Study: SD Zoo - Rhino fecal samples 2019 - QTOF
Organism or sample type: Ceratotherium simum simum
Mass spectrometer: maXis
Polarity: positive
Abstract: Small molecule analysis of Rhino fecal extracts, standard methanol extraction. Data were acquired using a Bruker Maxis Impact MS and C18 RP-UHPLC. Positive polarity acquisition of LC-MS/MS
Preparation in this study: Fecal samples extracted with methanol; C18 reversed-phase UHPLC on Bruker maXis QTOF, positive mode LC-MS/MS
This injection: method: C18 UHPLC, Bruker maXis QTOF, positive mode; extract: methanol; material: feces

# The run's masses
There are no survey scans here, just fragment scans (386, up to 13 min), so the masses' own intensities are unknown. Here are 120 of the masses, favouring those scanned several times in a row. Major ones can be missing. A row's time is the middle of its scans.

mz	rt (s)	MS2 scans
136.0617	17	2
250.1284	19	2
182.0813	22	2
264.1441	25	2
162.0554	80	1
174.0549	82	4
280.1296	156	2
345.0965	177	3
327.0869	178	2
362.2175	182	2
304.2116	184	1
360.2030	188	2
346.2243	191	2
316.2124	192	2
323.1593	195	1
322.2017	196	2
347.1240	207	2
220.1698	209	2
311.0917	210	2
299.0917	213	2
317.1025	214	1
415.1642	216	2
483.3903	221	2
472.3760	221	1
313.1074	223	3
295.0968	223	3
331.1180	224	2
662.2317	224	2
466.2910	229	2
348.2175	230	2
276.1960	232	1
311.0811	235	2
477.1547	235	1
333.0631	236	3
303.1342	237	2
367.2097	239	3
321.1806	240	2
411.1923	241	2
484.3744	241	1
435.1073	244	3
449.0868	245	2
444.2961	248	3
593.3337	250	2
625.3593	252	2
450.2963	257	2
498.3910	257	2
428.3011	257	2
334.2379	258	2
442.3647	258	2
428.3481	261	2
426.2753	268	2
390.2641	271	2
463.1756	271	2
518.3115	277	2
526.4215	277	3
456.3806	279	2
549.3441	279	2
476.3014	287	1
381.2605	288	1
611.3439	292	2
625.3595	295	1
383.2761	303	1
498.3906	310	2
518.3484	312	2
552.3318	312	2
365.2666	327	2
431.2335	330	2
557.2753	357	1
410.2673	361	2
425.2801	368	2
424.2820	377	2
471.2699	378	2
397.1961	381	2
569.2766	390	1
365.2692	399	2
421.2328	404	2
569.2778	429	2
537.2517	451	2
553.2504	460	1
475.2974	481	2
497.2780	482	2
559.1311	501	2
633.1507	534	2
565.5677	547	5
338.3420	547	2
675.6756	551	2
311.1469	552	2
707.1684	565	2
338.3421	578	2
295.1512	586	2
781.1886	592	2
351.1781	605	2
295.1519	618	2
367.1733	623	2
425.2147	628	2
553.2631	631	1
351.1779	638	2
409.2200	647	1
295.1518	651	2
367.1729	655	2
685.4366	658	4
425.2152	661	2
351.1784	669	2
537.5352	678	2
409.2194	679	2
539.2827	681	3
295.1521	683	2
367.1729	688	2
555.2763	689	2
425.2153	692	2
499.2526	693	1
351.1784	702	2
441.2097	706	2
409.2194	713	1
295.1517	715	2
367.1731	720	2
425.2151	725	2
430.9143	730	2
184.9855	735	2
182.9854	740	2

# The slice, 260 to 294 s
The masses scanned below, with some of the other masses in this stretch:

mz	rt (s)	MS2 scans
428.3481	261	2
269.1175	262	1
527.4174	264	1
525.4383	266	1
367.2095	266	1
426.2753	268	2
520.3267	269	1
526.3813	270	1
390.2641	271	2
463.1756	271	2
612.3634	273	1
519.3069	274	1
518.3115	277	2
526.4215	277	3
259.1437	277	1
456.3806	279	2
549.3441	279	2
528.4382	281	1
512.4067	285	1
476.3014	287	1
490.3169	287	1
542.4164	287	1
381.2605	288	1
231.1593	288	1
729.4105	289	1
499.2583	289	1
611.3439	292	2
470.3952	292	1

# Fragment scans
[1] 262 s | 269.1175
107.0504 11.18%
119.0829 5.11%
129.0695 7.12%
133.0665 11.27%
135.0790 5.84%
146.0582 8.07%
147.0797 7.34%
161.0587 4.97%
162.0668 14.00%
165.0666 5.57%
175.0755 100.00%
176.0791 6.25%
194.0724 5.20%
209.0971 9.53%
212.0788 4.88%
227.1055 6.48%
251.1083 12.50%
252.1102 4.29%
Likely formula C17H16O3 ([M+H]+, ion C17H17O3+). A better scan would help confirm this.
Candidates for C17H18O4 [M+H-H2O]+, with the chance of each: Diphenolic acid, CC(CCC(=O)O)(c1ccc(O)cc1)c1ccc(O)cc1 (0.19); not listed (0.81)
Peaks: m/z 129.0695 C10H9+; m/z 147.0797 C10H11O+; m/z 161.0587 C10H9O2+; m/z 162.0668 C10H10O2+•; m/z 175.0755 C11H11O2+ (C6H6O lost)

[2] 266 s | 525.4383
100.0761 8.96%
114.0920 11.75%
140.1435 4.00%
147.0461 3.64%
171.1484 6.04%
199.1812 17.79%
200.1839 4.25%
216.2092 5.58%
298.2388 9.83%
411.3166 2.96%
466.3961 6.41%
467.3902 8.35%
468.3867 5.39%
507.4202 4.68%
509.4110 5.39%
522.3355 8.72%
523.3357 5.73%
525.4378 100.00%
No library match. No formula scored well. Low-mass fragments fit 140.1435 C9H18N+, 100.0761 C5H10NO+.

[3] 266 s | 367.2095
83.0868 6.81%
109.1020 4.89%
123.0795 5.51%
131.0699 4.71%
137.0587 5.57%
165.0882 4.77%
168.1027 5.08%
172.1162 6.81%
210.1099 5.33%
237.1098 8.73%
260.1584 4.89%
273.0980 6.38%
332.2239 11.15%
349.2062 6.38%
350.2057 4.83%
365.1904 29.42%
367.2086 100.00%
Ion formula probably C18H32NaO6+.

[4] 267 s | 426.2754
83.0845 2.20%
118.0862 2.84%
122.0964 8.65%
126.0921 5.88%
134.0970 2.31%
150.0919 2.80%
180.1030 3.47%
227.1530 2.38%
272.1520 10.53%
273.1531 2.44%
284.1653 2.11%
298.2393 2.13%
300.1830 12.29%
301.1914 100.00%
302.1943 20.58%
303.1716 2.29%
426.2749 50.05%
Ion formula probably C25H36N3O3+.
Peaks: m/z 122.0964 C8H12N+; m/z 126.0921 C7H12NO+; m/z 272.1520 C16H20N2O2+•; m/z 300.1830 C18H24N2O2+•; m/z 301.1914 C18H25N2O2+; m/z 426.2749 precursor

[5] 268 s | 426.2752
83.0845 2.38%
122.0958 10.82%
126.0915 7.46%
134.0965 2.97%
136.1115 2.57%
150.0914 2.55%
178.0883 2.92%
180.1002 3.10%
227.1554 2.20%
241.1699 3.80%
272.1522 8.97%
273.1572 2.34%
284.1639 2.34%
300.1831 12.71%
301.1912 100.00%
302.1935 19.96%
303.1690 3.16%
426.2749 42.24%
Ion formula probably C25H36N3O3+.
Peaks: m/z 122.0958 C8H12N+; m/z 126.0915 C7H12NO+; m/z 300.1831 C18H24N2O2+•; m/z 301.1912 C18H25N2O2+; m/z 426.2749 precursor

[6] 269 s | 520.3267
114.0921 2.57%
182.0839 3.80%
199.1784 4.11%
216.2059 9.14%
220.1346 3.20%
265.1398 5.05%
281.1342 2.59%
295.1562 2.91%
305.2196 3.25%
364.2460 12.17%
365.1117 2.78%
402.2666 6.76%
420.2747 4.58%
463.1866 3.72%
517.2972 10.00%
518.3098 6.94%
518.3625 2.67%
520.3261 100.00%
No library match. No formula scored well.

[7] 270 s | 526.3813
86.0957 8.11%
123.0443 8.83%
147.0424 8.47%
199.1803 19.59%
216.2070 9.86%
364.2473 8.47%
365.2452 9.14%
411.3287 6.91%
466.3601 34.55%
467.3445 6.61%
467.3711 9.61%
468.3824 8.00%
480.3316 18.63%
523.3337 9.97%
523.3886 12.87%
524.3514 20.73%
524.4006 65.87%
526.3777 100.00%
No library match. No formula scored well. Losses from the precursor: C2H4O2 to 466.3601. Low-mass fragments fit 123.0443 C7H7O2+.

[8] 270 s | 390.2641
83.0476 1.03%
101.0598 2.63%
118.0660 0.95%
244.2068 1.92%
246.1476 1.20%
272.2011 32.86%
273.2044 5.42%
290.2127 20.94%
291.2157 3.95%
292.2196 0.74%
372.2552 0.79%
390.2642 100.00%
Likely formula C23H35NO4 ([M+H]+, ion C23H36NO4+).
Peaks: m/z 101.0598 C5H9O2+; m/z 244.2068 C17H26N+; m/z 272.2011 C18H26NO+; m/z 390.2642 precursor

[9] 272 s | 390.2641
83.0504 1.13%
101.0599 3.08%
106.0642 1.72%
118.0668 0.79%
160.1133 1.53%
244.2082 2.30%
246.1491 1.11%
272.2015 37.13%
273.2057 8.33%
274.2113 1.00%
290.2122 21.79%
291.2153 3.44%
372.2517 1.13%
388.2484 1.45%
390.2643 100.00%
Likely formula C23H35NO4 ([M+H]+, ion C23H36NO4+).
Peaks: m/z 101.0599 C5H9O2+; m/z 106.0642 C7H8N+; m/z 272.2015 C18H26NO+; m/z 290.2122 C18H28NO2+; m/z 390.2643 precursor

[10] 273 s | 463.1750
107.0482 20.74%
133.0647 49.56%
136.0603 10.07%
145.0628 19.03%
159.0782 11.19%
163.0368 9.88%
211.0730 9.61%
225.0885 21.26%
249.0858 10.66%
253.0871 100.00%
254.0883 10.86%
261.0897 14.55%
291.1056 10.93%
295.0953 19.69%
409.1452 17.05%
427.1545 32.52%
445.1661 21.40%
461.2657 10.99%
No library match. No formula scored well. Losses from the precursor: 2 H2O to 427.1545.

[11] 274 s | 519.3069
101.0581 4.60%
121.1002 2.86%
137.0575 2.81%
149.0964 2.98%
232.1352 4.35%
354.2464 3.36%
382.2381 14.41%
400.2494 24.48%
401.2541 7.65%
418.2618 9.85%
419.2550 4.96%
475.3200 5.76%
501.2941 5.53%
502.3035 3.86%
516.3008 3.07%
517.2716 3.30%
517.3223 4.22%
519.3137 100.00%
Ion formula probably C28H43N2O7+.
Peaks: m/z 121.1002 C9H13+; m/z 149.0964 C10H13O+; m/z 382.2381 C24H32NO3+; m/z 400.2494 C24H34NO4+; m/z 418.2618 C27H34N2O2+•; m/z 419.2550 C23H35N2O5+; m/z 501.2941 C28H41N2O6+ (H2O lost); m/z 502.3035 C28H42N2O6+•

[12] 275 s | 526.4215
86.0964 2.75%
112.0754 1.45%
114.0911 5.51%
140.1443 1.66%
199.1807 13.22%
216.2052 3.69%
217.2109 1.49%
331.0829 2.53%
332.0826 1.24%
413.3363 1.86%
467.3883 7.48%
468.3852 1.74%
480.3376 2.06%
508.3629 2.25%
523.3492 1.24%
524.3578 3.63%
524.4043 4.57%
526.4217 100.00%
Ion formula probably C29H56N3O5+. This spectrum alone may not be enough to confirm it.

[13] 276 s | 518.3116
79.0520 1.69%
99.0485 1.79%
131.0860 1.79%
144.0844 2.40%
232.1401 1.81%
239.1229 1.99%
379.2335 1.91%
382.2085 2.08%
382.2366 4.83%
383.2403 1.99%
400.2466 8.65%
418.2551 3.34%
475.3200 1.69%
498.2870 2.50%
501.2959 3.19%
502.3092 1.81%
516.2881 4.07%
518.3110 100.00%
Ion formula probably C29H44NO7+.

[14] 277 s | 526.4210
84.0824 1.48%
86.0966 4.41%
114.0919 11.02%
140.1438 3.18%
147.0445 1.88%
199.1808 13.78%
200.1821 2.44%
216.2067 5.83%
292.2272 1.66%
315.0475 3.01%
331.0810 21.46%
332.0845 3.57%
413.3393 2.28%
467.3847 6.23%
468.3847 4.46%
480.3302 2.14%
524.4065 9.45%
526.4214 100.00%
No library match. No formula scored well. Low-mass fragments fit 140.1438 C9H18N+, 114.0919 C6H12NO+, 86.0966 C5H12N+.

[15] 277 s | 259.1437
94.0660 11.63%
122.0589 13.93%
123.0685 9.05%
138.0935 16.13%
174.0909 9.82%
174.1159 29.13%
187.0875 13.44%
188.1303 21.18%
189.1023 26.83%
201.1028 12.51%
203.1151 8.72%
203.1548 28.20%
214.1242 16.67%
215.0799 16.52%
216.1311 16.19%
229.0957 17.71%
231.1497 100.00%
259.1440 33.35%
Likely formula C15H18N2O2 ([M+H]+, ion C15H19N2O2+). A better scan would help confirm this.
Candidates for C15H18N2O2 [M+H]+, with the chance of each: CCC1=C(C)C(=O)NC1=Cc1[nH]c(C=O)c(C)c1C (0.10); not listed (0.90)
Peaks: m/z 94.0660 C6H8N+; m/z 174.0909 C11H12NO+ (C4H7NO lost); m/z 174.1159 C11H14N2+•; m/z 187.0875 C11H11N2O+ (C4H8O lost); m/z 188.1303 C12H16N2+•; m/z 189.1023 C11H13N2O+ (C4H6O lost); m/z 201.1028 C12H13N2O+ (C3H6O lost); m/z 203.1548 C13H19N2+ (C2O2 lost); m/z 231.1497 C14H19N2O+ (CO lost); m/z 259.1440 precursor

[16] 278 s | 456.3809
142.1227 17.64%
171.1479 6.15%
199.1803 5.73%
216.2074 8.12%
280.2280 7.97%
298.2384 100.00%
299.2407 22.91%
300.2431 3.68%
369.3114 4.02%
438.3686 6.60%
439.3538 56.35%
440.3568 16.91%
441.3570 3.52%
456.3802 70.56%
Likely formula C25H49N3O4 ([M+H]+, ion C25H50N3O4+). Class: Fatty Acyls.
Peaks: m/z 142.1227 C8H16NO+; m/z 199.1803 C11H23N2O+; m/z 216.2074 C11H26N3O+; m/z 280.2280 C17H30NO2+; m/z 298.2384 C17H32NO3+; m/z 369.3114 C21H41N2O3+ (C4H9NO lost); m/z 438.3686 C25H48N3O3+ (H2O lost); m/z 439.3538 C25H47N2O4+ (NH3 lost); m/z 456.3802 precursor

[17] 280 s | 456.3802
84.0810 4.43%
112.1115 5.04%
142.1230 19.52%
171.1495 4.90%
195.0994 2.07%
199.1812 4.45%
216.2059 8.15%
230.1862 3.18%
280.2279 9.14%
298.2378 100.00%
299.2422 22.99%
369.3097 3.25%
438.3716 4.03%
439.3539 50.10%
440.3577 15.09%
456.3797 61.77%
Likely formula C25H49N3O4 ([M+H]+, ion C25H50N3O4+). Class: Fatty Acyls.
Peaks: m/z 84.0810 C5H10N+; m/z 112.1115 C7H14N+; m/z 142.1230 C8H16NO+; m/z 171.1495 C9H19N2O+; m/z 199.1812 C11H23N2O+; m/z 280.2279 C17H30NO2+; m/z 298.2378 C17H32NO3+; m/z 439.3539 C25H47N2O4+ (NH3 lost); m/z 456.3797 precursor

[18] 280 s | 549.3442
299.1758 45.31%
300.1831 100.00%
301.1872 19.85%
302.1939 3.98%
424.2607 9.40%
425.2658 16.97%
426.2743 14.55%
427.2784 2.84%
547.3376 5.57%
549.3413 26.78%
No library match. Ranked ion formulas (unconfirmed): C32H45N4O4+, score 0.10.

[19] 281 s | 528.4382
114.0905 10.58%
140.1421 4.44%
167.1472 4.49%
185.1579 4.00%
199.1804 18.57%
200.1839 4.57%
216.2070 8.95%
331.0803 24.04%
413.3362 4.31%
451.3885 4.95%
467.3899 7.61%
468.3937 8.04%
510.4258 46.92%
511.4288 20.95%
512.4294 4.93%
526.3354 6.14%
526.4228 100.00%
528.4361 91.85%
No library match. Ranked ion formulas (unconfirmed): C29H58N3O5+, score 0.18.

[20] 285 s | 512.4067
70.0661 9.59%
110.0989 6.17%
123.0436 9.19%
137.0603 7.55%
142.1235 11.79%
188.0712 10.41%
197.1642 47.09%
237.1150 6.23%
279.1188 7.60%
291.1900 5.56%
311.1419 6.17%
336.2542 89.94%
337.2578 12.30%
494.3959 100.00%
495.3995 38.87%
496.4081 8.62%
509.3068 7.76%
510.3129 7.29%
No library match. Ranked ion formulas (unconfirmed): C28H54N3O5+, score 0.73. If right, neutral C28H53N3O5, [M+H]+. Under C28H54N3O5+: fragment formulas: 494.3959 C28H52N3O4+, 336.2542 C20H34NO3+, 197.1642 C11H21N2O+, 188.0712 C11H10NO2+, 142.1235 C8H16NO+, 137.0603 C8H9O2+, 123.0436 C7H7O2+, 70.0661 C4H8N+. Losses from the precursor: H2O to 494.3959.

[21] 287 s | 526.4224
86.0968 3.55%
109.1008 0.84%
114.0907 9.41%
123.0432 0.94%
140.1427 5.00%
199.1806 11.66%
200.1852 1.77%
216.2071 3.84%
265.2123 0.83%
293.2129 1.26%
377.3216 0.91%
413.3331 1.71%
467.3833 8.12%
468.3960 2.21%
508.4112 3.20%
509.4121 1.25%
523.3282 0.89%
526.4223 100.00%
Ion formula probably C29H56N3O5+. A better scan would help confirm this.
Peaks: m/z 86.0968 C5H12N+; m/z 109.1008 C8H13+; m/z 114.0907 C6H12NO+; m/z 123.0432 C7H7O2+; m/z 140.1427 C9H18N+; m/z 199.1806 C11H23N2O+; m/z 216.2071 C11H26N3O+; m/z 265.2123 C12H29N2O4+; m/z 377.3216 C28H41+; m/z 467.3833 C27H51N2O4+ (C2H5NO lost); m/z 508.4112 C29H54N3O4+ (H2O lost); m/z 526.4223 precursor

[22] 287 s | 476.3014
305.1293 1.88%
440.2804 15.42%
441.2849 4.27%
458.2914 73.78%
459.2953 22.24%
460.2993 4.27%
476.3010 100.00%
Likely formula C27H41NO6 ([M+H]+, ion C27H42NO6+).
Peaks: m/z 440.2804 C27H38NO4+ (2 H2O lost); m/z 458.2914 C27H40NO5+ (H2O lost); m/z 476.3010 precursor

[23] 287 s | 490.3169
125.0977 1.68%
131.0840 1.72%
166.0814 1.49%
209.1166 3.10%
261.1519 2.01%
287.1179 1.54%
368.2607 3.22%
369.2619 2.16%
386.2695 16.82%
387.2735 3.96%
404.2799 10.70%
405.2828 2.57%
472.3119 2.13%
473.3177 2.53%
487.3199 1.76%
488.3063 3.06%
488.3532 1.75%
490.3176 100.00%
Ion formula probably C28H44NO6+.
Peaks: m/z 209.1166 C12H17O3+; m/z 261.1519 C19H19N+•; m/z 386.2695 C24H36NO3+; m/z 404.2799 C24H38NO4+ (C4H6O2 lost); m/z 490.3176 precursor

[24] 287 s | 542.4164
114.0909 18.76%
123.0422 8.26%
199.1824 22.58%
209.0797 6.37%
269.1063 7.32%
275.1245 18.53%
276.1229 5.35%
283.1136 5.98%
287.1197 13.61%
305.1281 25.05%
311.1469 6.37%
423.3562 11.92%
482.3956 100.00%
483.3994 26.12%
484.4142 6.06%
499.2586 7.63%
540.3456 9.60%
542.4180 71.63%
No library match. No formula scored well. Losses from the precursor: C2H4O2 to 482.3956. Low-mass fragments fit 114.0909 C6H12NO+.

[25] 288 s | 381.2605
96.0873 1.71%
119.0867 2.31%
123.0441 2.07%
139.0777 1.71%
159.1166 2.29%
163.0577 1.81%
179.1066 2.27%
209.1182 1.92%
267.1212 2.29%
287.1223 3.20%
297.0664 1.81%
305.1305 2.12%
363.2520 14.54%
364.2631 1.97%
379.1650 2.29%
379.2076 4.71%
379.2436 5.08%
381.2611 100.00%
Ion formula probably C20H38NaO5+. A better scan would help confirm this.

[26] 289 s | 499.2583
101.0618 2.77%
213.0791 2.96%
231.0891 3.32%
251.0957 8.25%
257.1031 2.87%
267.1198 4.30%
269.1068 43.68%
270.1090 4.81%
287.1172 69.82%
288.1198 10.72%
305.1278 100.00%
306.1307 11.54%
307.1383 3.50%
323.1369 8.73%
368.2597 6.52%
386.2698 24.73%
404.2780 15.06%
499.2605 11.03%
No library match. Ranked ion formulas (unconfirmed): C23H39N4O6S+, score 0.11.

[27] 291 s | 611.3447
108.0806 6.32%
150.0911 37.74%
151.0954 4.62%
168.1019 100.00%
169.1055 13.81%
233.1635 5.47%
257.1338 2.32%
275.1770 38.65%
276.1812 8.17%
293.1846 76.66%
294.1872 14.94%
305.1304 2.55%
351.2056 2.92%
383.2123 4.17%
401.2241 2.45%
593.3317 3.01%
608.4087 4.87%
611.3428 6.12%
Ion formula probably C33H47N4O7+. A better scan would help confirm this.

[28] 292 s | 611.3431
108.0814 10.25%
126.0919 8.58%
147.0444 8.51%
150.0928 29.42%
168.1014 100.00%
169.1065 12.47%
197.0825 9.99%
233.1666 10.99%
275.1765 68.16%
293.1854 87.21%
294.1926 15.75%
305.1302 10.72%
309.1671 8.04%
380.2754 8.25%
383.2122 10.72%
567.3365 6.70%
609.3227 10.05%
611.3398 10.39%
Likely formula C33H46N4O7 ([M+H]+, ion C33H47N4O7+). A better scan would help confirm this.
Peaks: m/z 108.0814 C7H10N+; m/z 126.0919 C7H12NO+; m/z 147.0444 C9H7O2+; m/z 168.1014 C9H14NO2+; m/z 197.0825 C11H9N4+; m/z 293.1854 C16H25N2O3+; m/z 380.2754 C17H38N3O6+; m/z 611.3398 precursor

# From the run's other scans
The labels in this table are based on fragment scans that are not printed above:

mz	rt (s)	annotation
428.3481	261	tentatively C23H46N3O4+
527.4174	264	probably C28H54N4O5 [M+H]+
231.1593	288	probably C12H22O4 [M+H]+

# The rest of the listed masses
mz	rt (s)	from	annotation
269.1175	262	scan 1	probably C17H16O3 [M+H]+
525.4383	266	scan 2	unknown
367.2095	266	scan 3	tentatively C18H32NaO6+
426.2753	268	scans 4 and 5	tentatively C25H36N3O3+
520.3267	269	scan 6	unknown
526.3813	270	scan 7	unknown
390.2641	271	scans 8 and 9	probably C23H35NO4 [M+H]+
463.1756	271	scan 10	unknown
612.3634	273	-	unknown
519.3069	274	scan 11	tentatively C28H43N2O7+
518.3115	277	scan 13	tentatively C29H44NO7+
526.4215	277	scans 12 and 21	tentatively C29H56N3O5+
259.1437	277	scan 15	probably C15H18N2O2 [M+H]+
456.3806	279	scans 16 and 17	probably C25H49N3O4 [M+H]+
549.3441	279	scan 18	unknown
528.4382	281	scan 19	unknown
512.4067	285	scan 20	unknown
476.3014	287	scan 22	probably C27H41NO6 [M+H]+
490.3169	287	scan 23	tentatively C28H44NO6+
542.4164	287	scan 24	unknown
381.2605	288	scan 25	tentatively C20H38NaO5+
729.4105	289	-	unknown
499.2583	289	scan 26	unknown
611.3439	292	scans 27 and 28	probably C33H46N4O7 [M+H]+
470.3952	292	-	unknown